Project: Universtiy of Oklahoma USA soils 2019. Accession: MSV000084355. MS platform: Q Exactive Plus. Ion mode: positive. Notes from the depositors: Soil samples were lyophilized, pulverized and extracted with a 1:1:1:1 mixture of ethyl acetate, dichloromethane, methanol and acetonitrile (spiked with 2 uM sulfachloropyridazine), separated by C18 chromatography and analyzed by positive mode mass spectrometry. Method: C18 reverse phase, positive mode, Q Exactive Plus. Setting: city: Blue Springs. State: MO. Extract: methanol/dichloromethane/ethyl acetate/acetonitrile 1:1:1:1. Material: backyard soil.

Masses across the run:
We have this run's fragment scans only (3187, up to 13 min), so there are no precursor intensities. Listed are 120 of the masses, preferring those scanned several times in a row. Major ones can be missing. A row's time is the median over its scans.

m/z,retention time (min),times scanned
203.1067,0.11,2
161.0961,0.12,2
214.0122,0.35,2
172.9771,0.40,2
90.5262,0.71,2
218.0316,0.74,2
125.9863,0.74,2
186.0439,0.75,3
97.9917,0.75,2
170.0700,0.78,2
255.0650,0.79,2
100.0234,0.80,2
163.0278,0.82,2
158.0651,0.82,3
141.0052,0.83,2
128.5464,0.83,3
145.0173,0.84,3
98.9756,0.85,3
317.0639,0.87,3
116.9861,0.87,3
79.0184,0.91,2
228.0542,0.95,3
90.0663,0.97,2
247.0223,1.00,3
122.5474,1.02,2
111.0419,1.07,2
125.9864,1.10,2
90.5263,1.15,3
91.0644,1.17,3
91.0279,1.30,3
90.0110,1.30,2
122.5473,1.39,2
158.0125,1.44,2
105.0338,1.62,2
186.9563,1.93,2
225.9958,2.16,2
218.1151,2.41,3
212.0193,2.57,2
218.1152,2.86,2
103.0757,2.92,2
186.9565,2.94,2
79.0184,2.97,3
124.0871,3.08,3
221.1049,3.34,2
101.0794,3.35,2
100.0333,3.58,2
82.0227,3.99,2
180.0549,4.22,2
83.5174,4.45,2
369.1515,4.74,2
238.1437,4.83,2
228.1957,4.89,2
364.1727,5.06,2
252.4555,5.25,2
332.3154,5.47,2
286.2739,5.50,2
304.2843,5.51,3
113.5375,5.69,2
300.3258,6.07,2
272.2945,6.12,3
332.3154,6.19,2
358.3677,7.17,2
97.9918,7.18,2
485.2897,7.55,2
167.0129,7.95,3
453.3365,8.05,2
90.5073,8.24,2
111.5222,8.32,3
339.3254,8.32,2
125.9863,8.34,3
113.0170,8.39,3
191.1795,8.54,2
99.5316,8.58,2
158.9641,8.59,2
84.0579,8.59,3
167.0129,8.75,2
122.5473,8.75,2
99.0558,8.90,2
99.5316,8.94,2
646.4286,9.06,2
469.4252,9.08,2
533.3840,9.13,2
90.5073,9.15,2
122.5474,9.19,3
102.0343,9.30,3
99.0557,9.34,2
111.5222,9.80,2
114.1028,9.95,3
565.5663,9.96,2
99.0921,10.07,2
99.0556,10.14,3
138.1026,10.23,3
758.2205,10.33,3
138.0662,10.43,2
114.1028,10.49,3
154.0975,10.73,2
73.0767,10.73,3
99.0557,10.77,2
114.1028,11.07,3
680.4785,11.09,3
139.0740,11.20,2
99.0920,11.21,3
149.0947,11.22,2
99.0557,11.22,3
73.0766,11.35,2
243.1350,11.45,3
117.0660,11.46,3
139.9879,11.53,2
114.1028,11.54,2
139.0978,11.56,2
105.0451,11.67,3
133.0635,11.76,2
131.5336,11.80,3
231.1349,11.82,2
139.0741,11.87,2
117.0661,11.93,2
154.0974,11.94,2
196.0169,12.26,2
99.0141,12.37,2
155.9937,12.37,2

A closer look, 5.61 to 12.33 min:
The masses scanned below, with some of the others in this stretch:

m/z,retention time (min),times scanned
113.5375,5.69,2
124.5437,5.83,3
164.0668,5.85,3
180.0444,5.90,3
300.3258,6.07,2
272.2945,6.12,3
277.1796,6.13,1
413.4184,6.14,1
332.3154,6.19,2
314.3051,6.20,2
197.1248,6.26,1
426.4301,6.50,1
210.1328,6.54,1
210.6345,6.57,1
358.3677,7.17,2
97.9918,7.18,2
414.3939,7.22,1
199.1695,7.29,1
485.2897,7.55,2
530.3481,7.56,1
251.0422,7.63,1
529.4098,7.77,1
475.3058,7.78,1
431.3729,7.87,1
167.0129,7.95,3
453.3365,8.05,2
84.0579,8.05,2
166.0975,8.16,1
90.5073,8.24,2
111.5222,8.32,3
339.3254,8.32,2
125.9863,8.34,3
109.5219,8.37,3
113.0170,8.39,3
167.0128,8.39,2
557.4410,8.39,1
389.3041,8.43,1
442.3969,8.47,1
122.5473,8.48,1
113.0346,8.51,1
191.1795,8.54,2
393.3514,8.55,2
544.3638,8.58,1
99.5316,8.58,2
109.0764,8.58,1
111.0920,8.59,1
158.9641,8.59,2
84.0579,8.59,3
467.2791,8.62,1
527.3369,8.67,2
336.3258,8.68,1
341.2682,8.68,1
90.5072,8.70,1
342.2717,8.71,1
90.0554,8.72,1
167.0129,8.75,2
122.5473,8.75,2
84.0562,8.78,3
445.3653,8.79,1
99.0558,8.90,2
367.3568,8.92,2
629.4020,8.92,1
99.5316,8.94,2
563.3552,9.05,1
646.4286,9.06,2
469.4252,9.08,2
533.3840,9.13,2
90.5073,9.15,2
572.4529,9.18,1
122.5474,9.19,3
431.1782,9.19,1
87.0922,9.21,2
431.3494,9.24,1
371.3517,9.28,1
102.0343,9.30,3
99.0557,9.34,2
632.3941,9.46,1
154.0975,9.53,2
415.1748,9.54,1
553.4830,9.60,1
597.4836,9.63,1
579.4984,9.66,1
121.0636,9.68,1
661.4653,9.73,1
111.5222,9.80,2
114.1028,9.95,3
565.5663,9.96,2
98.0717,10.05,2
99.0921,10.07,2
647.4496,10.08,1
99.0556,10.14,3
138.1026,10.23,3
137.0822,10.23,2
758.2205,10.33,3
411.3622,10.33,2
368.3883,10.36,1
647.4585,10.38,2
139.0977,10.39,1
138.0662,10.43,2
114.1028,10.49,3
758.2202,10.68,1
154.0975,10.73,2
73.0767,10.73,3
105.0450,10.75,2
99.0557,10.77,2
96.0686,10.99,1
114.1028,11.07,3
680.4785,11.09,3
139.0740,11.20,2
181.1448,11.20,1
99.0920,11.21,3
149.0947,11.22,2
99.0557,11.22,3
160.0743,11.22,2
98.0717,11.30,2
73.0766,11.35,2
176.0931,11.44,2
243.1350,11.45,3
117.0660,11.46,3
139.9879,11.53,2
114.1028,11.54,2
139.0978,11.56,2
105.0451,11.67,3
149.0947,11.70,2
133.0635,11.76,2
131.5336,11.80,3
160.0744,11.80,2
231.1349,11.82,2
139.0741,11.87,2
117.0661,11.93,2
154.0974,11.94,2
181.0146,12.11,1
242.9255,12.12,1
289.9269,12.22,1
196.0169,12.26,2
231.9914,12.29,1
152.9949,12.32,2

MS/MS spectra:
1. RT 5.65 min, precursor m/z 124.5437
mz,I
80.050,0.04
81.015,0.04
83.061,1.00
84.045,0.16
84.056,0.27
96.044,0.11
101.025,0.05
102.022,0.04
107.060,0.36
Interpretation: No formula scored well. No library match.

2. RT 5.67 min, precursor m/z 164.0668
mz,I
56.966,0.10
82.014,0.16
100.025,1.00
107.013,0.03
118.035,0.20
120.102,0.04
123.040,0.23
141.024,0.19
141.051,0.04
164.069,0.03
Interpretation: Reads as magnesium adduct ion (MgC6H10N3O+). (p = 0.56)

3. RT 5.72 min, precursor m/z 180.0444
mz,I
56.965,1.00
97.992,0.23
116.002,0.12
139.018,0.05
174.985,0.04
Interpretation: Reads as calcium adduct ion (CaC6H10N3O+). (p = 0.59)

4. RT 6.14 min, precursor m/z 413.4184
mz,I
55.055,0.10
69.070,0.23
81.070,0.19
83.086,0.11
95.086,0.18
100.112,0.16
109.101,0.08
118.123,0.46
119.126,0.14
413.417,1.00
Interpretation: Ion formula probably C26H54NO2+. The selected precursor is its M+1 isotope peak. (p = 0.62)

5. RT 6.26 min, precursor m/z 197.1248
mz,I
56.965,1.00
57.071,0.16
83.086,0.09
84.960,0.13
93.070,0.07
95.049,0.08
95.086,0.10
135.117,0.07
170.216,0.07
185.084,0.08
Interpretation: Small ions: 135.117 C10H15+, 83.086 C6H11+, 57.071 C4H9+. No formula scored well. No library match.

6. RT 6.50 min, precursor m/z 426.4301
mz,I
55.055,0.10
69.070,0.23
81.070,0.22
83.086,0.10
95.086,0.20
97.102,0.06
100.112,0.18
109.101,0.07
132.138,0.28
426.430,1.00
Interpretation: Ion formula probably C27H56NO2+. (p = 0.86).
Annotated peaks: 55.055 C4H7+; 69.070 C5H9+; 81.070 C6H9+; 83.086 C6H11+; 95.086 C7H11+; 97.102 C7H13+; 100.112 C6H14N+; 109.101 C8H13+; 132.138 C7H18NO+; 426.430 C27H56NO2+ (precursor)

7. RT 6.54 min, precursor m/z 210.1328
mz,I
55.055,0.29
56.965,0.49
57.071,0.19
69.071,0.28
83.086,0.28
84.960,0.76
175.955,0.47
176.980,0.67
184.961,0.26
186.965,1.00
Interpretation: Reads as inorganic or metal-containing ion. (p = 0.80)

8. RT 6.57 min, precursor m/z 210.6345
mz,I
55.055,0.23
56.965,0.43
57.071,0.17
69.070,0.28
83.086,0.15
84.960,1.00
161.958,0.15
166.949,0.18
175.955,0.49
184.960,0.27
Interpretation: No formula scored well. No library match.

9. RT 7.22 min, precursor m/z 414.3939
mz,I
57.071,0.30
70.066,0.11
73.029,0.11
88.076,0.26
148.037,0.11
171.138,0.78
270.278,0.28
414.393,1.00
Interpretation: Ion formula probably C25H52NO3+. (p = 0.53).
Annotated peaks: 57.071 C4H9+; 70.066 C4H8N+; 73.029 C3H5O2+; 88.076 C4H10NO+; 171.138 C10H19O2+; 414.393 C25H52NO3+ (precursor)

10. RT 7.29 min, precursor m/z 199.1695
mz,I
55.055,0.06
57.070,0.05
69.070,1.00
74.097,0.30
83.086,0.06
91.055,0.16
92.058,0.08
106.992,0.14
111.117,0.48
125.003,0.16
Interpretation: Likely formula C12H22O2 ([M+H]+, ion C12H23O2+). (p = 0.86).
Annotated peaks: 55.055 C4H7+; 57.070 C4H9+; 69.070 C5H9+; 83.086 C6H11+; 91.055 C7H7+; 111.117 C8H15+ (C4H8O2 lost)

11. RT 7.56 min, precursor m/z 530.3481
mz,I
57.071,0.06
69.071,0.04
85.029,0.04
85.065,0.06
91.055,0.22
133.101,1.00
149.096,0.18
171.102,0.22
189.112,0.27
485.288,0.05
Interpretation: Likely formula C31H44O6 ([M+NH4]+, ion C31H48NO6+). (p = 0.88). Class: Benzene and substituted derivatives.
Annotated peaks: 57.071 C4H9+; 69.071 C5H9+; 85.065 C5H9O+; 91.055 C7H7+; 133.101 C10H13+; 149.096 C10H13O+; 171.102 C9H15O3+; 189.112 C9H17O4+; 485.288 C29H41O6+ (C2H7N lost)

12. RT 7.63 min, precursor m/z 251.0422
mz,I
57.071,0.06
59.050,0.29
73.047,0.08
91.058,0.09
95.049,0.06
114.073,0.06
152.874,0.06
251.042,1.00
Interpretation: Small ions: 95.049 C6H7O+, 59.050 C3H7O+, 57.071 C4H9+. No formula scored well. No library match.

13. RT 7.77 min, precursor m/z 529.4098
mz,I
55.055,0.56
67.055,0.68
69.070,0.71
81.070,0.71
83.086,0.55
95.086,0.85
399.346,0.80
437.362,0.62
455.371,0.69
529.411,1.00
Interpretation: Ion formula probably C30H57O7+. (p = 0.65).
Annotated peaks: 55.055 C4H7+; 67.055 C5H7+; 69.070 C5H9+; 81.070 C6H9+; 83.086 C6H11+; 95.086 C7H11+; 399.346 C24H47O4+; 437.362 C27H49O4+ (C3H8O3 lost); 529.411 C30H57O7+ (precursor)

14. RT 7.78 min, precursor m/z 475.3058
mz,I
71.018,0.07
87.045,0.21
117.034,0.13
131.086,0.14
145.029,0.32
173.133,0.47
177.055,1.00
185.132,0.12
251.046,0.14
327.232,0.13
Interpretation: Likely formula C28H42O6 ([M+H]+, ion C28H43O6+). (p = 0.73).
Chance of each structure for C28H42O6 [M+H]+: COc1cc(C=CC(=O)OCCCCCCCCC=CCCCCCCCC(=O)O)ccc1O (0.29); COC(=O)C=CCCCCCCCCCCCCCCOC(=O)C=Cc1ccc(O)c(OC)c1 (0.10); other (0.61)
Annotated peaks: 87.045 C4H7O2+; 117.034 C8H5O+; 131.086 C10H11+; 145.029 C9H5O2+; 173.133 C13H17+; 177.055 C10H9O3+; 185.132 C14H17+; 327.232 C22H31O2+

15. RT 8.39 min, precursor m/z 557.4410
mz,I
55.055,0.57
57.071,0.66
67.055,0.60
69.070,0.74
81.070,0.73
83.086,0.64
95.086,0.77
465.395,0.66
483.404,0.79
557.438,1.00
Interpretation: Tentative formulas, best first: C32H61O7+, score 0.87. If right, neutral C32H60O7, [M+H]+. Under C32H61O7+: assigned product ions: 483.404 C29H55O5+, 465.395 C29H53O4+, 95.086 C7H11+, 83.086 C6H11+, 81.070 C6H9+, 69.070 C5H9+, 67.055 C5H7+, 57.071 C4H9+, 55.055 C4H7+. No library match.

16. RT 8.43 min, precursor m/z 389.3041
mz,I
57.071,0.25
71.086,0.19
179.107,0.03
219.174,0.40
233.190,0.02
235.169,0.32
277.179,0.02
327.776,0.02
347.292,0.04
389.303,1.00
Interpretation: Tentative formulas, best first: C25H41O3+, score 0.71. Under C25H41O3+: assigned ions: 277.179 C17H25O3+, 235.169 C15H23O2+, 233.190 C16H25O+, 219.174 C15H23O+, 179.107 C11H15O2+, 71.086 C5H11+, 57.071 C4H9+. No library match.

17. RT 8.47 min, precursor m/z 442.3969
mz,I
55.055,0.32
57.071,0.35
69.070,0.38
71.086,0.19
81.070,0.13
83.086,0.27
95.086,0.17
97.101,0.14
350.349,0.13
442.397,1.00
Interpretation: A weak lead: MG 24:1, C27H52O4, [M+H]+. The selected precursor is its M+1 isotope peak. (p = 0.54)

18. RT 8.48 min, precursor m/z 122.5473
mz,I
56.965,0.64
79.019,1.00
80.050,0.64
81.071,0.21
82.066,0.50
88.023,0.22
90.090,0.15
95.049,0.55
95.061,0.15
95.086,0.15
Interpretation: No formula scored well. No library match.

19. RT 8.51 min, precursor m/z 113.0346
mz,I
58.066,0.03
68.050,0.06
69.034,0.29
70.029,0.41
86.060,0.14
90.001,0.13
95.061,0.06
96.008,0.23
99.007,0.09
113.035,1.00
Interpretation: [M+H]+ of C4H4N2O2; best candidate, uncertain: Uracil, O=c1cc[nH]c(=O)[nH]1.

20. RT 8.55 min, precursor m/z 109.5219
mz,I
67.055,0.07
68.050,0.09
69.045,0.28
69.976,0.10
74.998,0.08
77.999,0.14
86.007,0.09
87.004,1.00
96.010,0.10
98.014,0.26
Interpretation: No formula scored well. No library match.

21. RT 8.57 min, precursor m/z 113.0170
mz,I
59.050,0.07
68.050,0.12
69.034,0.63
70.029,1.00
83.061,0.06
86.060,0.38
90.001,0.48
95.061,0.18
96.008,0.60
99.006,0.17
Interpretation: No formula scored well. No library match.

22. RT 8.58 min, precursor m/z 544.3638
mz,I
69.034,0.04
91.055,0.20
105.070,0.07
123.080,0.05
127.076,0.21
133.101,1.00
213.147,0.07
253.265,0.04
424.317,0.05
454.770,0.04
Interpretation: Likely formula C32H46O6 ([M+NH4]+, ion C32H50NO6+). (p = 0.74).
Annotated peaks: 91.055 C7H7+; 105.070 C8H9+; 123.080 C8H11O+; 127.076 C7H11O2+; 133.101 C10H13+

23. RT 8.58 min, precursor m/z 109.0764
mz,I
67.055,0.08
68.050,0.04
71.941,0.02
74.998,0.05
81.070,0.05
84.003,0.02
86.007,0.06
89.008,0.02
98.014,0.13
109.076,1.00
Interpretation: Composition C6H9N2+; not identified further.

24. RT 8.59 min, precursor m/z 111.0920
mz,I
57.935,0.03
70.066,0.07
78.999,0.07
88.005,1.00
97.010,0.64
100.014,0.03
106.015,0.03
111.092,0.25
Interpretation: Ion formula probably C6H11N2+. This scan alone may not settle the call. Some main peaks are unassigned, so the spectrum may be mixed.

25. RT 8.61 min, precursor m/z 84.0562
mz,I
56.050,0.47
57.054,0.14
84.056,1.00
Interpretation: Likely formula C3H5N3 ([M+H]+, ion C3H6N3+).

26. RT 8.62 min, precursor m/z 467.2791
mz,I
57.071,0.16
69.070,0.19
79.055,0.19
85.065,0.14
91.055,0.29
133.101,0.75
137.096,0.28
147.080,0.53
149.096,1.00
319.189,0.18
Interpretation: Composition C29H39O5+; not identified further. (p = 0.99).
Annotated peaks: 57.071 C4H9+; 69.070 C5H9+; 79.055 C6H7+; 85.065 C5H9O+; 91.055 C7H7+; 133.101 C10H13+; 137.096 C9H13O+; 147.080 C10H11O+; 149.096 C10H13O+; 319.189 C19H27O4+

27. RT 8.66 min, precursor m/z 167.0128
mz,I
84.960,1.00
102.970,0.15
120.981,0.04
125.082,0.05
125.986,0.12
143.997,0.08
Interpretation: Reads as inorganic or metal-containing ion. (p = 0.80)

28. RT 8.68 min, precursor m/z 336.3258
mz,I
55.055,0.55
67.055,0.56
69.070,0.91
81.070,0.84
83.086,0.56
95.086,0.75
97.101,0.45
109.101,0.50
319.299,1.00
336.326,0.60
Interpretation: A weak lead: FA 22:2 amide, C22H41NO, [M+H]+. (p = 0.53).
Annotated peaks: 55.055 C4H7+; 67.055 C5H7+; 69.070 C5H9+; 81.070 C6H9+; 83.086 C6H11+; 95.086 C7H11+; 97.101 C7H13+; 109.101 C8H13+; 319.299 C22H39O+ (NH3 lost); 336.326 C22H42NO+ (precursor)

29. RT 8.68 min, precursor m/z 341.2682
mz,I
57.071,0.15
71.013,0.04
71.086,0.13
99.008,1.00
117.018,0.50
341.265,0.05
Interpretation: Likely Bis(2-ethylhexyl), CCCCC(CC)COC(=O)C=CC(=O)OCC(CC)CCCC (C20H36O4, [M+H]+). (p = 0.80). Class: Fatty Acyls.
Chance of each structure for C20H36O4 [M+H]+: Bis(2-ethylhexyl), CCCCC(CC)COC(=O)C=CC(=O)OCC(CC)CCCC (0.80); other (0.20)
Annotated peaks: 57.071 C4H9+ from *CCCC; 71.013 C3H3O2+; 71.086 C5H11+; 99.008 C4H3O3+; 117.018 C4H5O4+; 341.265 C20H37O4+ (precursor)

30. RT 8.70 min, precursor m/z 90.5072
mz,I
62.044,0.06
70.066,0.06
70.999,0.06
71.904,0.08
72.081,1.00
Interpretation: No formula scored well. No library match.

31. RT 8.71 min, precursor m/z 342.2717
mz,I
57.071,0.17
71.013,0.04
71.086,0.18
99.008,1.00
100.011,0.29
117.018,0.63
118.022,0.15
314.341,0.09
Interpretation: Likely Bis(2-ethylhexyl), CCCCC(CC)COC(=O)C=CC(=O)OCC(CC)CCCC (C20H36O4, [M+H]+). (p = 0.73) Class: Fatty Acyls. The selected precursor is its M+1 isotope peak.

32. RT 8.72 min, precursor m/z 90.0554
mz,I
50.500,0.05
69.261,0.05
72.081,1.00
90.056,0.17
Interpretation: Composition C3H8NO2+; not identified further. This scan alone may not settle the call. Some main peaks are unassigned, so the spectrum may be mixed.

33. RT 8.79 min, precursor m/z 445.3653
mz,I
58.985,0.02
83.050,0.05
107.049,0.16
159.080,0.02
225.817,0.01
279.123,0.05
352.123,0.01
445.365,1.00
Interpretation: Small ions: 107.049 C7H7O+, 83.050 C5H7O+. No formula scored well. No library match.

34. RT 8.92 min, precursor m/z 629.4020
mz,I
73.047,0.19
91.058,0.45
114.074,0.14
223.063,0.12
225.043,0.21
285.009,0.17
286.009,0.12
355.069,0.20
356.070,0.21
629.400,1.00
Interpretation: Ion formula probably C35H58NaO8+. Another ion of the same compound would help confirm this. Some main peaks are unassigned, so the spectrum may be mixed.

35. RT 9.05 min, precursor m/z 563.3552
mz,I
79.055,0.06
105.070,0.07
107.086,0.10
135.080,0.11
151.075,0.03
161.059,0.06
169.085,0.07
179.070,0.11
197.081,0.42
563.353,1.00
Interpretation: Small ions: 107.086 C8H11+, 105.070 C8H9+, 79.055 C6H7+. Tentative formulas, best first: C30H52NaO8+, score 0.42; C32H51O8+, score 0.11. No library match.

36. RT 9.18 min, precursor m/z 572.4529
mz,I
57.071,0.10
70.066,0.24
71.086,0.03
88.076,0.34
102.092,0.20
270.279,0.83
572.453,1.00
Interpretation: Tentative formulas, best first: C32H62NO7+, score 0.87. Under C32H62NO7+: peaks explained: 270.279 C17H36NO+, 102.092 C5H12NO+, 88.076 C4H10NO+, 70.066 C4H8N+, 57.071 C4H9+. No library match.

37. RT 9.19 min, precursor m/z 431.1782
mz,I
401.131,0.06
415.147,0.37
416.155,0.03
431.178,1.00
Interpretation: [M+H]+ of C26H26N2O2S; best candidate, uncertain: CC(C)(C)c1ccc2oc(-c3ccc(-c4nc5cc(C(C)(C)C)ccc5o4)s3)nc2c1. (p = 0.59). Class: Benzoxazoles.
Chance of each structure for C26H26N2O2S [M+H]+: CC(C)(C)c1ccc2oc(-c3ccc(-c4nc5cc(C(C)(C)C)ccc5o4)s3)nc2c1 (0.59); CC1(C)CCN2CCC(C)(C)c3c2c1cc1cc(-c2nc4ccccc4s2)c(=O)oc31 (0.05); other (0.36)
Annotated peaks: 401.131 C24H21N2O2S+ (C2H6 lost); 415.147 C25H23N2O2S+ (CH4 lost); 431.178 C26H27N2O2S+ (precursor)

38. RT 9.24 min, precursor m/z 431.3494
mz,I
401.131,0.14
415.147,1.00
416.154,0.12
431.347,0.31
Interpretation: Composition C26H48NaO3+; not identified further. Another ion of the same compound would help confirm this.

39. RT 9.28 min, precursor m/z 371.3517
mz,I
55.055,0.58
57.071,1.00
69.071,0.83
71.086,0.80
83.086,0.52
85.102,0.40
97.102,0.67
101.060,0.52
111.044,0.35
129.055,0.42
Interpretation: Likely formula C23H46O3 ([M+H]+, ion C23H47O3+). (p = 0.98). Class: Fatty Acyls.
Chance of each structure for C23H46O3 [M+H]+: methyl 12-hydroxydocosanoate, CCCCCCCCCCC(O)CCCCCCCCCCC(=O)OC (0.05); methyl 11-hydroxydocosanoate, CCCCCCCCCCCC(O)CCCCCCCCCC(=O)OC (0.04); methyl 10-hydroxydocosanoate, CCCCCCCCCCCCC(O)CCCCCCCCC(=O)OC (0.04); methyl 5-hydroxydocosanoate, CCCCCCCCCCCCCCCCCC(O)CCCC(=O)OC (0.03); other (0.84)
Annotated peaks: 55.055 C4H7+; 57.071 C4H9+; 69.071 C5H9+; 71.086 C5H11+; 83.086 C6H11+; 85.102 C6H13+; 97.102 C7H13+; 101.060 C5H9O2+

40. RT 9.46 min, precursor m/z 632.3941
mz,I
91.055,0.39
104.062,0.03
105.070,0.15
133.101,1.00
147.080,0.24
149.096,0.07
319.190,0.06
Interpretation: Small ions: 133.101 C10H13+, 105.070 C8H9+, 91.055 C7H7+. Often a marker: 91.055 (benzyl or tropylium); isomers are possible. Tentative formulas, best first: C39H54NO6+, score 0.39. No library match.

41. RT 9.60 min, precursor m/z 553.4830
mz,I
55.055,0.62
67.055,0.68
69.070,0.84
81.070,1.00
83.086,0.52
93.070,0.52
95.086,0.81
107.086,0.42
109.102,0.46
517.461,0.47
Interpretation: Likely formula C34H64O5 ([M+H]+, ion C34H65O5+). (p = 0.74).
Annotated peaks: 55.055 C4H7+; 67.055 C5H7+; 69.070 C5H9+; 81.070 C6H9+; 83.086 C6H11+; 93.070 C7H9+; 95.086 C7H11+; 107.086 C8H11+; 109.102 C8H13+; 517.461 C34H61O3+ (2 H2O lost)

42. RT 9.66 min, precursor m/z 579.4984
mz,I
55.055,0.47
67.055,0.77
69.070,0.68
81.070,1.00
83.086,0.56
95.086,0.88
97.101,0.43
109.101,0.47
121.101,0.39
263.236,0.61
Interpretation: Composition C36H67O5+; not identified further. This scan alone may not settle the call. (p = 0.93).
Annotated peaks: 55.055 C4H7+; 67.055 C5H7+; 69.070 C5H9+; 81.070 C6H9+; 83.086 C6H11+; 95.086 C7H11+; 97.101 C7H13+; 109.101 C8H13+; 121.101 C9H13+; 263.236 C18H31O+

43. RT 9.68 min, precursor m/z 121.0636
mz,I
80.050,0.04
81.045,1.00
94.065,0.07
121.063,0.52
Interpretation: Small ions: 81.045 C4H5N2+. No formula scored well. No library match.

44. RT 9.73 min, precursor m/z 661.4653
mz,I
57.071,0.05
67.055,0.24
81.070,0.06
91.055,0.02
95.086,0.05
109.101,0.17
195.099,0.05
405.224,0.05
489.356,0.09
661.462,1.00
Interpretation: Small ions: 109.101 C8H13+, 95.086 C7H11+, 91.055 C7H7+, 81.070 C6H9+, 67.055 C5H7+, 57.071 C4H9+. Tentative formulas, best first: C37H66NaO8+, score 0.37. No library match.

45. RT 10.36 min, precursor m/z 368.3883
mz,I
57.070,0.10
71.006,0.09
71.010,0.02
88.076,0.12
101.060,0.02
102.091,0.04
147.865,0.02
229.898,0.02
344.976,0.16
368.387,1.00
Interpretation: Ion formula probably C24H50NO+.

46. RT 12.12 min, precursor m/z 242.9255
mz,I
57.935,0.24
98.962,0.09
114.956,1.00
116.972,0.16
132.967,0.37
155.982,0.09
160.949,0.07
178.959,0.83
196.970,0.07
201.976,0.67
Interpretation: Reads as inorganic or metal-containing ion. (p = 0.80)

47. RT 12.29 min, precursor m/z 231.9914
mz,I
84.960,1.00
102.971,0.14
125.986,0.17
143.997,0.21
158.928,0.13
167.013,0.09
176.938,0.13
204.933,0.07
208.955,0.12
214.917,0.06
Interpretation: Reads as inorganic or metal-containing ion. (p = 0.80)

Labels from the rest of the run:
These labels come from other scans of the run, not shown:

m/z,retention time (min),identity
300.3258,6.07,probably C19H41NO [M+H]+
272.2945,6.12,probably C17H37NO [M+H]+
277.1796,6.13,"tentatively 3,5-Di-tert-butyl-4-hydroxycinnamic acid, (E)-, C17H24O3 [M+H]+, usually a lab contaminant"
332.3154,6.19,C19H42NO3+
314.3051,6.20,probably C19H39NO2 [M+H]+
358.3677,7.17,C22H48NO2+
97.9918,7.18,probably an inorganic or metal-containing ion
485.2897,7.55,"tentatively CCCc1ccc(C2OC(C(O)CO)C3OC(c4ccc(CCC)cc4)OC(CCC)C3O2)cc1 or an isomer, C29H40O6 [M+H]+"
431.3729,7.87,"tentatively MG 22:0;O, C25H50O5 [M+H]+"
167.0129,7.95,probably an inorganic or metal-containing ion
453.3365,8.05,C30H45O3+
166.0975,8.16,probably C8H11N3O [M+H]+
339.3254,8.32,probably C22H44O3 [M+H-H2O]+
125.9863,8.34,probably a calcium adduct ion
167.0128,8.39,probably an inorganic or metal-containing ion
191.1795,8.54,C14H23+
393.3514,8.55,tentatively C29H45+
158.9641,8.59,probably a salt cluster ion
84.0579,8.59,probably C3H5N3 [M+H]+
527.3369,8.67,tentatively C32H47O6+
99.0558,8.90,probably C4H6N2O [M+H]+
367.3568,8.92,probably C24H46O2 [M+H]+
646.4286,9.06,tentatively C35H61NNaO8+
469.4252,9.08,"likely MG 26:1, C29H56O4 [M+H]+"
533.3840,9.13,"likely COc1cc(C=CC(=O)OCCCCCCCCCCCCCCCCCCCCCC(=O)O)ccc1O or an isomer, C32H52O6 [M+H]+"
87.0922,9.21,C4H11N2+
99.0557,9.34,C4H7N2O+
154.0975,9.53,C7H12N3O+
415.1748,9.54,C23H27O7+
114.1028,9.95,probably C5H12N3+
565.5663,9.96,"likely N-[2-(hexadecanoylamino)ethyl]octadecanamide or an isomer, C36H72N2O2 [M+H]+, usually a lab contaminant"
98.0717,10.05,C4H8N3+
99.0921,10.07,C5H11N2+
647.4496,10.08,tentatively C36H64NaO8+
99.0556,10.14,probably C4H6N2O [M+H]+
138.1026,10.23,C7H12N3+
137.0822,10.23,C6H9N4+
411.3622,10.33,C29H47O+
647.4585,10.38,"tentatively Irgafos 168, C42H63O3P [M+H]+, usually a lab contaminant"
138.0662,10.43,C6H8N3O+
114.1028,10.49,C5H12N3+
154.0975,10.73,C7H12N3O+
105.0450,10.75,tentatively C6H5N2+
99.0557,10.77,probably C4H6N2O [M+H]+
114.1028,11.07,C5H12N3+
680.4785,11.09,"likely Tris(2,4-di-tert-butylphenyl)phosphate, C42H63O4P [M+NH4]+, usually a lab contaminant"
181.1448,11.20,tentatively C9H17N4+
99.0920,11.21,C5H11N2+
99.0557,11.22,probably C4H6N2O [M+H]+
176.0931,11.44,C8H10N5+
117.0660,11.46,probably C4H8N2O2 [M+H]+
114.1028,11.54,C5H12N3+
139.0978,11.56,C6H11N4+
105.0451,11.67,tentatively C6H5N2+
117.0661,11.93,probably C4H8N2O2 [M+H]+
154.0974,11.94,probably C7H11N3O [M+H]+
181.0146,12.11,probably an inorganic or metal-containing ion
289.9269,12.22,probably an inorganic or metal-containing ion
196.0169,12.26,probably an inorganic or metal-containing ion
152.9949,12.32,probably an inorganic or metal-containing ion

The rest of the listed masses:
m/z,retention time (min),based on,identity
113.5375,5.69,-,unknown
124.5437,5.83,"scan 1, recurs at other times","unknown (perhaps background, or a peak's tail)"
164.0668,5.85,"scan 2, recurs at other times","probably a magnesium adduct ion (perhaps background, or a peak's tail)"
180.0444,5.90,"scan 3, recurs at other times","probably a calcium adduct ion (perhaps background, or a peak's tail)"
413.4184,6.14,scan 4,perhaps an isotope peak of C26H54NO2+
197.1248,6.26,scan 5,unknown
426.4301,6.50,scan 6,tentatively C27H56NO2+
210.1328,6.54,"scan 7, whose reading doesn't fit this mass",unknown
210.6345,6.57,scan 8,unknown
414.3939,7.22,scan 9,tentatively C25H52NO3+
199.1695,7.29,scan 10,probably C12H22O2 [M+H]+
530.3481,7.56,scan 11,probably C31H44O6 [M+NH4]+
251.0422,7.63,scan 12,unknown
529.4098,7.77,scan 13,tentatively C30H57O7+
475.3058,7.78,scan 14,probably C28H42O6 [M+H]+
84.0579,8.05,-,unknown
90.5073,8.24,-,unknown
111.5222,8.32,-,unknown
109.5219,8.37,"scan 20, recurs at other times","unknown (perhaps background, or a peak's tail)"
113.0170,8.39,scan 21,unknown
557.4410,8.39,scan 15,unknown
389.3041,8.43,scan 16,unknown
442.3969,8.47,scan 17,perhaps an isotope peak of C27H53O4+
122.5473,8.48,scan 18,unknown
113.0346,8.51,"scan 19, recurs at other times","tentatively Uracil, C4H4N2O2 [M+H]+ (perhaps background, or a peak's tail)"
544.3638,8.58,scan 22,probably C32H46O6 [M+NH4]+
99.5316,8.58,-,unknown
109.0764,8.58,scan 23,probably C6H9N2+
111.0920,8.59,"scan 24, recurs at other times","tentatively C6H11N2+ (the spectrum may be mixed) (perhaps background, or a peak's tail)"
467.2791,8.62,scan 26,C29H39O5+
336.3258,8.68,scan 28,"tentatively FA 22:2 amide, C22H41NO [M+H]+, usually a lab contaminant"
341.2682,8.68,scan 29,"likely Bis(2-ethylhexyl), C20H36O4 [M+H]+, usually a lab contaminant"
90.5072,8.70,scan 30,unknown
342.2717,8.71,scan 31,perhaps an isotope peak of C20H37O4+
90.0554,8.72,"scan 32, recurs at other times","probably C3H8NO2+ (the spectrum may be mixed) (perhaps background, or a peak's tail)"
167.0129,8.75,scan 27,probably an inorganic or metal-containing ion
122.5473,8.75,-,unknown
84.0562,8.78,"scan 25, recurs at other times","probably C3H5N3 [M+H]+ (perhaps background, or a peak's tail)"
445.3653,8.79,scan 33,unknown
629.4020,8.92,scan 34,tentatively C35H58NaO8+ (the spectrum may be mixed)
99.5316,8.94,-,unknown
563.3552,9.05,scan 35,unknown
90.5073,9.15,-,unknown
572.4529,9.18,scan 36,unknown
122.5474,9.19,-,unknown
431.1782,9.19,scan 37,"tentatively CC(C)(C)c1ccc2oc(-c3ccc(-c4nc5cc(C(C)(C)C)ccc5o4)s3)nc2c1, C26H26N2O2S [M+H]+, usually a lab contaminant"
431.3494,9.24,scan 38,probably C26H48NaO3+
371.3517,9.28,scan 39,probably C23H46O3 [M+H]+
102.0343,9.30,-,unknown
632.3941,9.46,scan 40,unknown
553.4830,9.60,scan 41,probably C34H64O5 [M+H]+
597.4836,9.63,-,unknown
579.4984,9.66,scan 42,probably C36H67O5+
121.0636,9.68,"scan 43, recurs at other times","unknown (perhaps background, or a peak's tail)"
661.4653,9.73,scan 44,unknown
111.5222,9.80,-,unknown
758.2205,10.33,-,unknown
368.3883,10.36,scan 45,tentatively C24H50NO+
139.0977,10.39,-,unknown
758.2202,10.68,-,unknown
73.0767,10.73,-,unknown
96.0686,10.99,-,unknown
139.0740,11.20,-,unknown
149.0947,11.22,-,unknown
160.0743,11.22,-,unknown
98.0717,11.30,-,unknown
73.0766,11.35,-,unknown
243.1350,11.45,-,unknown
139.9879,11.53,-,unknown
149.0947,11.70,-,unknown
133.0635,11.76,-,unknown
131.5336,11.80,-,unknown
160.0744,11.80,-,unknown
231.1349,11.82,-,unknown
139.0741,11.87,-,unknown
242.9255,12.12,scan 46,probably an inorganic or metal-containing ion
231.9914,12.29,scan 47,probably an inorganic or metal-containing ion